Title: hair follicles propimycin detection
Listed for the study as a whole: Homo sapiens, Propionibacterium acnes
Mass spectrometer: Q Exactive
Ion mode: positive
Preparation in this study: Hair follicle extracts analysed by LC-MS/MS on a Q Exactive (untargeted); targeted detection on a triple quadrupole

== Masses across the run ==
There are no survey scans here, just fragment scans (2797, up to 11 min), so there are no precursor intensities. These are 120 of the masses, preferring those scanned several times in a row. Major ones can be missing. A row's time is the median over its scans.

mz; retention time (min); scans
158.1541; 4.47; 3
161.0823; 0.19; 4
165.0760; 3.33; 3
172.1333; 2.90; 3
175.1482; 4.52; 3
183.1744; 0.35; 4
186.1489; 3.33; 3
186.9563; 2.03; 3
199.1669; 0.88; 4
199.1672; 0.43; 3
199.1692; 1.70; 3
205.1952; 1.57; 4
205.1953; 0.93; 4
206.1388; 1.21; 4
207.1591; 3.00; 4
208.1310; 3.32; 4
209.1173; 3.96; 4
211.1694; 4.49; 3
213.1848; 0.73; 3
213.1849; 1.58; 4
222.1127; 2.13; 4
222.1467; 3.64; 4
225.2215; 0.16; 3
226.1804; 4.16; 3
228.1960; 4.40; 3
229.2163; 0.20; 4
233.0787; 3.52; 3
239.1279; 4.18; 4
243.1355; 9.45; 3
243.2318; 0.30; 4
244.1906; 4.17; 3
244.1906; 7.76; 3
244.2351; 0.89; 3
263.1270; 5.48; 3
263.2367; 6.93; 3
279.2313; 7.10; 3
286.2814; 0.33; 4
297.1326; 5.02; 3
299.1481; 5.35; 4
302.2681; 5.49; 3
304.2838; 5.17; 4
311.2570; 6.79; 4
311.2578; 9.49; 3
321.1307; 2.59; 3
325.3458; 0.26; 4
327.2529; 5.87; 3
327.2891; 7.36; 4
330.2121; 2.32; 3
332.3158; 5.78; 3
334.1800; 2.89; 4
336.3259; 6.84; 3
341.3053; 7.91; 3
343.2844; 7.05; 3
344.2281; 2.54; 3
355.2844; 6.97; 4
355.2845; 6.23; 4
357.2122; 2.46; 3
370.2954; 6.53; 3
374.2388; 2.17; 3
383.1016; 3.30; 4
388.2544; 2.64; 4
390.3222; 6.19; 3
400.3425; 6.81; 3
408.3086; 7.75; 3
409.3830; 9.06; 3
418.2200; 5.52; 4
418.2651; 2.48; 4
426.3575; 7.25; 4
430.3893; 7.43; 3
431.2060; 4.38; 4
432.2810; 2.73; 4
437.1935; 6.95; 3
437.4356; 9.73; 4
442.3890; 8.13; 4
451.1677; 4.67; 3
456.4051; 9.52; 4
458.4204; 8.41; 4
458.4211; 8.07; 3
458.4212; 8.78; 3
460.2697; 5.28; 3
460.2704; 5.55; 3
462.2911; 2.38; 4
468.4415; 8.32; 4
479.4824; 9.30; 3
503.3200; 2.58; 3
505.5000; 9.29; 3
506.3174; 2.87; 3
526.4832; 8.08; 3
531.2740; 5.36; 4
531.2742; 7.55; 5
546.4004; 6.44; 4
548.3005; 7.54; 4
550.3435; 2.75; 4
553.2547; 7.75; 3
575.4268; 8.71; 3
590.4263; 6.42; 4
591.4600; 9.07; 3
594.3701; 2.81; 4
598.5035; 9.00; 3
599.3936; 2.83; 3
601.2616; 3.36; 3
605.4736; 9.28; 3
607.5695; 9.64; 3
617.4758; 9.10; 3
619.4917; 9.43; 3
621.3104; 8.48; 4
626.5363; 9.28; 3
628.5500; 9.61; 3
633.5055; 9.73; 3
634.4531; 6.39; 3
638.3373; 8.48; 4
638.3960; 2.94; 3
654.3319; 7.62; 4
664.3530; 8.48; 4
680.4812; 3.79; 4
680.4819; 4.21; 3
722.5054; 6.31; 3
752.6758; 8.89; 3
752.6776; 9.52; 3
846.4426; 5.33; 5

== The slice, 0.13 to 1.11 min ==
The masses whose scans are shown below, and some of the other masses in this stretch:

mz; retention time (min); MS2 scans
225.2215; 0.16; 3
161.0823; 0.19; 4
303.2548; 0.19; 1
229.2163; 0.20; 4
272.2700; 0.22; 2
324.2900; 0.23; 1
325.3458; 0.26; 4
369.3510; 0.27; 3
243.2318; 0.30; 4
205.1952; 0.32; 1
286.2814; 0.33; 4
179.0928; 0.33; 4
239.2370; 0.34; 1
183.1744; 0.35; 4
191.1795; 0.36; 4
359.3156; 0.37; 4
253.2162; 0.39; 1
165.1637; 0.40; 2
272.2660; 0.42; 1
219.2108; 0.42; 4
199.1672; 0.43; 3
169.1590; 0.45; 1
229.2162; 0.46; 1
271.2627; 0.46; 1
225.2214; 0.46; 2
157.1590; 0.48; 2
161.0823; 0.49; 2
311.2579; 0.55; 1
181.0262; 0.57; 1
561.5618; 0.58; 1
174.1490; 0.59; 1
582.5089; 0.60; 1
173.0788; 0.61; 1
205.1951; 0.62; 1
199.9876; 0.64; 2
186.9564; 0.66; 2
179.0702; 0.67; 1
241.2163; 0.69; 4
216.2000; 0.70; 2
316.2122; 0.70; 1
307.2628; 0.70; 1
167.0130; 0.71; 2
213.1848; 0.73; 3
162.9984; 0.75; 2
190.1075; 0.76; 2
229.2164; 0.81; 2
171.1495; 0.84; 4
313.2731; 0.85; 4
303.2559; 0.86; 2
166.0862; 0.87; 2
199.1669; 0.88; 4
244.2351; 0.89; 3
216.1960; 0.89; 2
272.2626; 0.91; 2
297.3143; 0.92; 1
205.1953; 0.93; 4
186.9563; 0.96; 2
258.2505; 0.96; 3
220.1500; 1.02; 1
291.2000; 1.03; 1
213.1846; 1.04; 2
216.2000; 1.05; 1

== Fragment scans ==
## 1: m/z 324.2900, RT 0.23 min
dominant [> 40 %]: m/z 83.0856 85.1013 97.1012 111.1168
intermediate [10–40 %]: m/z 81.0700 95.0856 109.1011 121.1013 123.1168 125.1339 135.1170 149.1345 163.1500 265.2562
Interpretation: Composition C20H38NO2+; not identified further. Estimated probability 0.95.

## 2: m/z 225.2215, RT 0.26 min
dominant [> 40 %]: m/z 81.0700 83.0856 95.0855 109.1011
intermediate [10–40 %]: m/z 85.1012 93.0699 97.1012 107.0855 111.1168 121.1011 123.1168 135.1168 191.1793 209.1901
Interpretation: Composition C15H29O+; not identified further. Estimated probability 0.99.

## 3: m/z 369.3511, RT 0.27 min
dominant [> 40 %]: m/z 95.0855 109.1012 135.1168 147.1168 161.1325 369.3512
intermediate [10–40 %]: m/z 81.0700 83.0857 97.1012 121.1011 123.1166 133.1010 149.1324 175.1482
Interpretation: Composition C27H45+; not identified further. Estimated probability 1.00. Likely class: Steroids and steroid derivatives.

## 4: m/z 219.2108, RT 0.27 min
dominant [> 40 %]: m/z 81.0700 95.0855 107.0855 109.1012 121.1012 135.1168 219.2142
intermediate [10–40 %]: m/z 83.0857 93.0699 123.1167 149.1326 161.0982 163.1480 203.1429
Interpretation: Composition C16H27+; not identified further. Estimated probability 1.00.

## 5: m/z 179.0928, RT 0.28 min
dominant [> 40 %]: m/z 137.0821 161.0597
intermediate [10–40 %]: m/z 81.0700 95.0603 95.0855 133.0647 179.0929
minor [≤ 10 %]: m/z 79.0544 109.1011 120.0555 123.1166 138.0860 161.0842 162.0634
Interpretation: Composition C8H11N4O+; not identified further. Estimated probability 0.97.
Possible structures for C8H10N4O [M+H]+ (probability):
0.12 5-methyl-3-[(5-methylpyrazol-1-yl)methyl]-1,2,4-oxadiazole, Cc1nc(Cn2nccc2C)no1
0.05 5-methyl-3-[(3-methylpyrazol-1-yl)methyl]-1,2,4-oxadiazole, Cc1ccn(Cc2noc(C)n2)n1
0.04 5-methyl-3-[(4-methylpyrazol-1-yl)methyl]-1,2,4-oxadiazole, Cc1cnn(Cc2noc(C)n2)c1
0.79 something else

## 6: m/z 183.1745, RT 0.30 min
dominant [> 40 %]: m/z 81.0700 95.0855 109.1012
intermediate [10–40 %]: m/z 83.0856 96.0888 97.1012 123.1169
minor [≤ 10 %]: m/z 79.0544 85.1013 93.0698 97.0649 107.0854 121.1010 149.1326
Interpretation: Ion C12H23O+, likely [M+H]+ of C12H22O; structure open. Estimated probability 0.92.
Possible structures for C12H22O [M+H]+ (probability):
0.06 Cyclododecanone, O=C1CCCCCCCCCCC1
0.04 dodec-8-enal, CCCC=CCCCCCCC=O
0.90 something else

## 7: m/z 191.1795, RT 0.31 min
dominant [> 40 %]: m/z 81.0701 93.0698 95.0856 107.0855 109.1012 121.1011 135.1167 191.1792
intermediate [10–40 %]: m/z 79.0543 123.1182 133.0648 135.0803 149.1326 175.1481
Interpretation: Composition C14H23+; not identified further. Estimated probability 1.00.

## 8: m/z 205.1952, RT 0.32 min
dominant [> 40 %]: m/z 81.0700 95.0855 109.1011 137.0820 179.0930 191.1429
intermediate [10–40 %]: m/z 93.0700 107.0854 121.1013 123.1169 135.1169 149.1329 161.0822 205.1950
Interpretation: Composition C15H25+; not identified further. Estimated probability 0.99.

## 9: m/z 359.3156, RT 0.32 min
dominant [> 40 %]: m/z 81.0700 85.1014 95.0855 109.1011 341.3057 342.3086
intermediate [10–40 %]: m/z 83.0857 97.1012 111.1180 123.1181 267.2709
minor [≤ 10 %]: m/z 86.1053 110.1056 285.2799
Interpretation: Level 3: C21H42O4 | [M+H]+ | MG 18:0 or isomer.

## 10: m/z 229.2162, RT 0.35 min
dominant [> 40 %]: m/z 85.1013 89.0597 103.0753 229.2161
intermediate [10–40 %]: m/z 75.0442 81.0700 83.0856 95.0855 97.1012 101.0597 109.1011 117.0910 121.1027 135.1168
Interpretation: Ion C14H29O2+, likely [M+H]+ of C14H28O2; structure open. Estimated probability 0.98.
Possible structures for C14H28O2 [M+H]+ (probability):
0.08 Ethyl dodecanoate, CCCCCCCCCCCC(=O)OCC
0.07 Myristic acid, CCCCCCCCCCCCCC(=O)O
0.85 something else

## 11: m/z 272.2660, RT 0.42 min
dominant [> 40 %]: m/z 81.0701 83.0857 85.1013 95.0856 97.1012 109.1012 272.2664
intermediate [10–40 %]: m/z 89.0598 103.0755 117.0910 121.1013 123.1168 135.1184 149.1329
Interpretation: Ion C17H35O2+, likely [M+H]+ of C17H34O2; structure open. What was isolated is the M+1 isotope of that ion. Estimated probability 0.90.

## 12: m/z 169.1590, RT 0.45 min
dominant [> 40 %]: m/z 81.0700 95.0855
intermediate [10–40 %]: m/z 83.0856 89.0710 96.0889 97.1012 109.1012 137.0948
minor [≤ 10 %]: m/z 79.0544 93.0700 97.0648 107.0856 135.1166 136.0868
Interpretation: Ion C11H21O+, likely [M+H]+ of C11H20O; structure open. Estimated probability 0.96.
Possible structures for C11H20O [M+H]+ (probability):
0.09 10-Undecenal, C=CCCCCCCCCC=O
0.05 10-undecen-2-one, C=CCCCCCCCC(C)=O
0.03 cycloundecanone, O=C1CCCCCCCCCC1
0.83 something else

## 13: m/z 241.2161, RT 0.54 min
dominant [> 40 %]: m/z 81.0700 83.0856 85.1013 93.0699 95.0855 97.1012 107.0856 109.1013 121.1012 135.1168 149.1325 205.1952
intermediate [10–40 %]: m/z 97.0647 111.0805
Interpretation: Composition C15H29O2+; not identified further. Estimated probability 1.00.

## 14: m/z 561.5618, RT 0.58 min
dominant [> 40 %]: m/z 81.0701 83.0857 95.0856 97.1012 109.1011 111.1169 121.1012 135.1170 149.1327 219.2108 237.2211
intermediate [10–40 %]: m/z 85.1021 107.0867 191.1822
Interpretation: Small ions: 111.1169 C8H15+, 97.1012 C7H13+, 95.0856 C7H11+, 83.0857 C6H11+, 81.0701 C6H9+. Formula candidates: C38H73O2+ 0.53. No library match.

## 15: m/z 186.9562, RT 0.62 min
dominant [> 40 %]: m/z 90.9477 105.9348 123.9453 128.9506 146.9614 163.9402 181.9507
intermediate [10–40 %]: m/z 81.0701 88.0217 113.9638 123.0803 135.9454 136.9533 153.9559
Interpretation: Likely inorganic or metal-containing ion. Estimated probability 0.80.

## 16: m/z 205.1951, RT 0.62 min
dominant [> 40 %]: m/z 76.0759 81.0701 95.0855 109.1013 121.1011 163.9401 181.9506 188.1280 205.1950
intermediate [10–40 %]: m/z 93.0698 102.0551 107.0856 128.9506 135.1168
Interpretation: Composition C15H25+; not identified further.

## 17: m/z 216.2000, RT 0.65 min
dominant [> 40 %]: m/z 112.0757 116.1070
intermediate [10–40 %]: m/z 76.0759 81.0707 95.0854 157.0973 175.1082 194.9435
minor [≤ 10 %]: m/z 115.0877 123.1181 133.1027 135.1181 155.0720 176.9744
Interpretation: No confident formula. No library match.

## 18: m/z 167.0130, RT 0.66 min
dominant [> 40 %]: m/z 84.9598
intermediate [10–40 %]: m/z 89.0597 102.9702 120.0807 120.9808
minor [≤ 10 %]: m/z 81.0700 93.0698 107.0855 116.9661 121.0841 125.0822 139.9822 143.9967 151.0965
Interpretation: Likely inorganic or metal-containing ion. A better scan would help confirm this. Estimated probability 0.78.

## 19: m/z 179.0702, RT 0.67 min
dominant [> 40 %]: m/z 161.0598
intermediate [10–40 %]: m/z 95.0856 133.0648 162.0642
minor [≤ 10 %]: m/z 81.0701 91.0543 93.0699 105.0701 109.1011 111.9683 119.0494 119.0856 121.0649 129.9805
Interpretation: Composition C10H11O3+; not identified further. Possibly formed in the source. Estimated probability 1.00.

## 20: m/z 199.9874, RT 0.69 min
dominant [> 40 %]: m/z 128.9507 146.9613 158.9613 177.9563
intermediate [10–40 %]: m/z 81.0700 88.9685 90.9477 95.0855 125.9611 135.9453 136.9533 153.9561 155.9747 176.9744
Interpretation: Likely inorganic or metal-containing ion. A better scan would help confirm this. Estimated probability 0.78.

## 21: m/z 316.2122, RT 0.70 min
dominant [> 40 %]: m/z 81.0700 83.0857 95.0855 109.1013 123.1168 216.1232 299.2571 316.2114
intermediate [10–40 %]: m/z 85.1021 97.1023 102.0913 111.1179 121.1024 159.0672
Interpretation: Ion C16H30NO5+, likely [M+H]+ of C16H29NO5; structure open. Estimated probability 0.75.
Possible structures for C16H29NO5 [M+H]+ (probability):
0.41 COC(=O)CCC(=O)OCCN1C(C)(C)CC(O)CC1(C)C
0.59 something else

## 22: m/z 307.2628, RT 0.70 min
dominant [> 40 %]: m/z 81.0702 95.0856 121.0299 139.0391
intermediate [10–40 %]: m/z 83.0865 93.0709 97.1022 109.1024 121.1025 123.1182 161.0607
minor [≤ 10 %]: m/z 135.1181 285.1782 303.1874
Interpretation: Ion C20H35O2+, likely [M+H]+ of C20H34O2; structure open.

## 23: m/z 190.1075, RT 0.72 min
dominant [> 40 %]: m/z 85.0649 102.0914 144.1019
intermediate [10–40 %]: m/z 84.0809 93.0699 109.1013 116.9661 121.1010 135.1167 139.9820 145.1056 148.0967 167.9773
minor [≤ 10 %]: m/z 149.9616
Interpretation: Composition C8H16NO4+; not identified further. Estimated probability 0.99. Likely class: Carboxylic acids and derivatives.

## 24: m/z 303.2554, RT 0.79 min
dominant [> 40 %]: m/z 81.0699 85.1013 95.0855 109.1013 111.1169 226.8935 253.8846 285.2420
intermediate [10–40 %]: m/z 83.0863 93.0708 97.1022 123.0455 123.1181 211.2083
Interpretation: Likely the lipid MG 14:0 (C17H34O4, [M+H]+). Estimated probability 0.75.

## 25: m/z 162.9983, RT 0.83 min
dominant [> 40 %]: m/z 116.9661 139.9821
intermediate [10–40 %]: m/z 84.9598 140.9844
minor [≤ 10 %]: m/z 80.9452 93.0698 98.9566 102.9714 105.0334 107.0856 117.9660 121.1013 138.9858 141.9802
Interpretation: Likely inorganic or metal-containing ion. Estimated probability 0.80.

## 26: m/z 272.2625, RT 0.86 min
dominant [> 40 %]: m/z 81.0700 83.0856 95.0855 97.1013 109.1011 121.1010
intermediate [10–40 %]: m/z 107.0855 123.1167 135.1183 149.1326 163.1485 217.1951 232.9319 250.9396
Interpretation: No confident formula. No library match.

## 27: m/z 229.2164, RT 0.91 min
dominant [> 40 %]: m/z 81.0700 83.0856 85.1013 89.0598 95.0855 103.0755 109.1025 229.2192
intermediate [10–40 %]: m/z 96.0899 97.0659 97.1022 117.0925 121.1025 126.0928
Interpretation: Small ions: 103.0755 C5H11O2+, 89.0598 C4H9O2+, 85.1013 C6H13+, 83.0856 C6H11+. Possible markers: 89.0598 (polyethylene glycol unit). No confident formula. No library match.

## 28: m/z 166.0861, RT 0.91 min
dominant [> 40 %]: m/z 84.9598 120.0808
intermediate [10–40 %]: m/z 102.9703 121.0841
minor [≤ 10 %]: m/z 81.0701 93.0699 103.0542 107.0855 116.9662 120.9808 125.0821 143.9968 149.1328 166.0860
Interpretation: Neutral losses: CH2O2 to 120.0808. [M+H]+ of C9H11NO2, probably Phenylalanine, NC(Cc1ccccc1)C(=O)O. Estimated probability 0.82.
Possible structures for C9H11NO2 [M+H]+ (probability):
0.82 Phenylalanine, NC(Cc1ccccc1)C(=O)O
0.18 something else

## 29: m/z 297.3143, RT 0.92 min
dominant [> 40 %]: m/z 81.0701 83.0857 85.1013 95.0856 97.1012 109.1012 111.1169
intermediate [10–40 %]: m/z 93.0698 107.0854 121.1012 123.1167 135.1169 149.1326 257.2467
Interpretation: Ion formula probably C20H41O+. Estimated probability 0.78.

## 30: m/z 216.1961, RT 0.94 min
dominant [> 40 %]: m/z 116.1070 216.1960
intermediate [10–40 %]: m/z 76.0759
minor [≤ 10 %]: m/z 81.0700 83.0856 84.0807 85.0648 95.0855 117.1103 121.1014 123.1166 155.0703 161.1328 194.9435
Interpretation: Ion C12H26NO2+, likely [M+H]+ of C12H25NO2; structure open. Estimated probability 0.97.

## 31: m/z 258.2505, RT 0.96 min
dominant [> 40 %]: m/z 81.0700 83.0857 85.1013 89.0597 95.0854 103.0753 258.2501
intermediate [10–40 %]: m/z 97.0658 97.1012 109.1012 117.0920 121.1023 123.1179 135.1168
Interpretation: No confident formula. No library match.

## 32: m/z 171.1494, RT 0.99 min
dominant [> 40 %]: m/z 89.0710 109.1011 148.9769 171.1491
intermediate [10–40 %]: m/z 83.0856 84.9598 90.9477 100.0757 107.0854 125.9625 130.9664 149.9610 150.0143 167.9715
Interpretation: Ion formula probably C9H19N2O+.

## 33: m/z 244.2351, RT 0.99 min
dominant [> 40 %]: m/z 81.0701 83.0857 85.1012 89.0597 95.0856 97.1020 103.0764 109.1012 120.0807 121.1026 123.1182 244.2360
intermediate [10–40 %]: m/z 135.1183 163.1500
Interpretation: No confident formula. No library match.

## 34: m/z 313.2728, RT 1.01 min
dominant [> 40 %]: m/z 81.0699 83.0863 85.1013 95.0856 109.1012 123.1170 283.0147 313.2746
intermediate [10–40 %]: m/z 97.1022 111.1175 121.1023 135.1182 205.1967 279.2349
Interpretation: Composition C19H37O3+; not identified further. Estimated probability 0.93.

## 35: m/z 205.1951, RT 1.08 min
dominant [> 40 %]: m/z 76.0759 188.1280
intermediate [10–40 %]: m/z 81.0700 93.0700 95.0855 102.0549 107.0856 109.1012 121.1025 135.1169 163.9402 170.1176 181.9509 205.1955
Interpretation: Composition C15H25+; not identified further. Some main peaks are unassigned, so the spectrum may be mixed.

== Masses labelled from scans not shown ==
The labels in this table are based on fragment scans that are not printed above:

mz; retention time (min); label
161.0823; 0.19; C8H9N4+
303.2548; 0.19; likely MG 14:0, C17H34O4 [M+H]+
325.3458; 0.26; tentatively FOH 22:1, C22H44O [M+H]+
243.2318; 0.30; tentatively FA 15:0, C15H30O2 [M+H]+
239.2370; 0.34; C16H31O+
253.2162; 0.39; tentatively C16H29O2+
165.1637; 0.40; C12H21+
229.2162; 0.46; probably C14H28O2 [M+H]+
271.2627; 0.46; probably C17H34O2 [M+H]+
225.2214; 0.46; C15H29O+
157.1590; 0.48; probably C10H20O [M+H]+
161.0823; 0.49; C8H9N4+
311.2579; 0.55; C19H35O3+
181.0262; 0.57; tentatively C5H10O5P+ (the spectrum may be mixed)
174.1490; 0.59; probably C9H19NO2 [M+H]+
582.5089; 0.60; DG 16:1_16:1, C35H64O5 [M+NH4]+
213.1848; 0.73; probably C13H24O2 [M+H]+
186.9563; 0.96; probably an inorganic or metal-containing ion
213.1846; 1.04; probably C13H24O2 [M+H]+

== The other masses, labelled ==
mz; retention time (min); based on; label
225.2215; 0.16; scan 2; C15H29O+
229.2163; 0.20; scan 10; probably C14H28O2 [M+H]+
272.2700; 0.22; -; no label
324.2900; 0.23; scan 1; C20H38NO2+
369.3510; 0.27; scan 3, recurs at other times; C27H45+ (perhaps background, or a peak's tail)
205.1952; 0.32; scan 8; C15H25+
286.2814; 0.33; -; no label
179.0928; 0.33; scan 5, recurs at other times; C8H11N4O+ (perhaps background, or a peak's tail)
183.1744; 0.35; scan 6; probably C12H22O [M+H]+
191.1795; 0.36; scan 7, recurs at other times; C14H23+ (perhaps background, or a peak's tail)
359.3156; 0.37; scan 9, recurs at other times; tentatively MG 18:0 or an isomer, C21H42O4 [M+H]+ (perhaps background, or a peak's tail)
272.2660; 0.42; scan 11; perhaps an isotope peak of C17H35O2+
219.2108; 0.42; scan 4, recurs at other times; C16H27+ (perhaps background, or a peak's tail)
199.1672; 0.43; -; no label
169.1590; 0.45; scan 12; probably C11H20O [M+H]+
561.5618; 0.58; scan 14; no label
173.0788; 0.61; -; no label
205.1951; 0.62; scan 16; probably C15H25+
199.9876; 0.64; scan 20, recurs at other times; probably an inorganic or metal-containing ion (perhaps background, or a peak's tail)
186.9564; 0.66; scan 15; probably an inorganic or metal-containing ion
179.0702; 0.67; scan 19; C10H11O3+
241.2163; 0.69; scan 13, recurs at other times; C15H29O2+ (perhaps background, or a peak's tail)
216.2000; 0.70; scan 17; no label
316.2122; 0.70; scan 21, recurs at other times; probably C16H29NO5 [M+H]+ (perhaps background, or a peak's tail)
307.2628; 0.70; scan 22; probably C20H34O2 [M+H]+
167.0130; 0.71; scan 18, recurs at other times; probably an inorganic or metal-containing ion (perhaps background, or a peak's tail)
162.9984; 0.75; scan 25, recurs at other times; probably an inorganic or metal-containing ion (perhaps background, or a peak's tail)
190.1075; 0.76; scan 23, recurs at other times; C8H16NO4+ (perhaps background, or a peak's tail)
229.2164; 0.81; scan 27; no label
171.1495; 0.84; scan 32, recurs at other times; tentatively C9H19N2O+ (perhaps background, or a peak's tail)
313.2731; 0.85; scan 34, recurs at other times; C19H37O3+ (perhaps background, or a peak's tail)
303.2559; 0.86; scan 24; likely MG 14:0, C17H34O4 [M+H]+
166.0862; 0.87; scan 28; likely Phenylalanine, C9H11NO2 [M+H]+
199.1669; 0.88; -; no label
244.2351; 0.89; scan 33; no label
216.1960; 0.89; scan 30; probably C12H25NO2 [M+H]+
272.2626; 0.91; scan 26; no label
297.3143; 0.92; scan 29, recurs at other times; tentatively C20H41O+ (perhaps background, or a peak's tail)
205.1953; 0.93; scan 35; probably C15H25+ (the spectrum may be mixed)
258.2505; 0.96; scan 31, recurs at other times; no label (perhaps background, or a peak's tail)
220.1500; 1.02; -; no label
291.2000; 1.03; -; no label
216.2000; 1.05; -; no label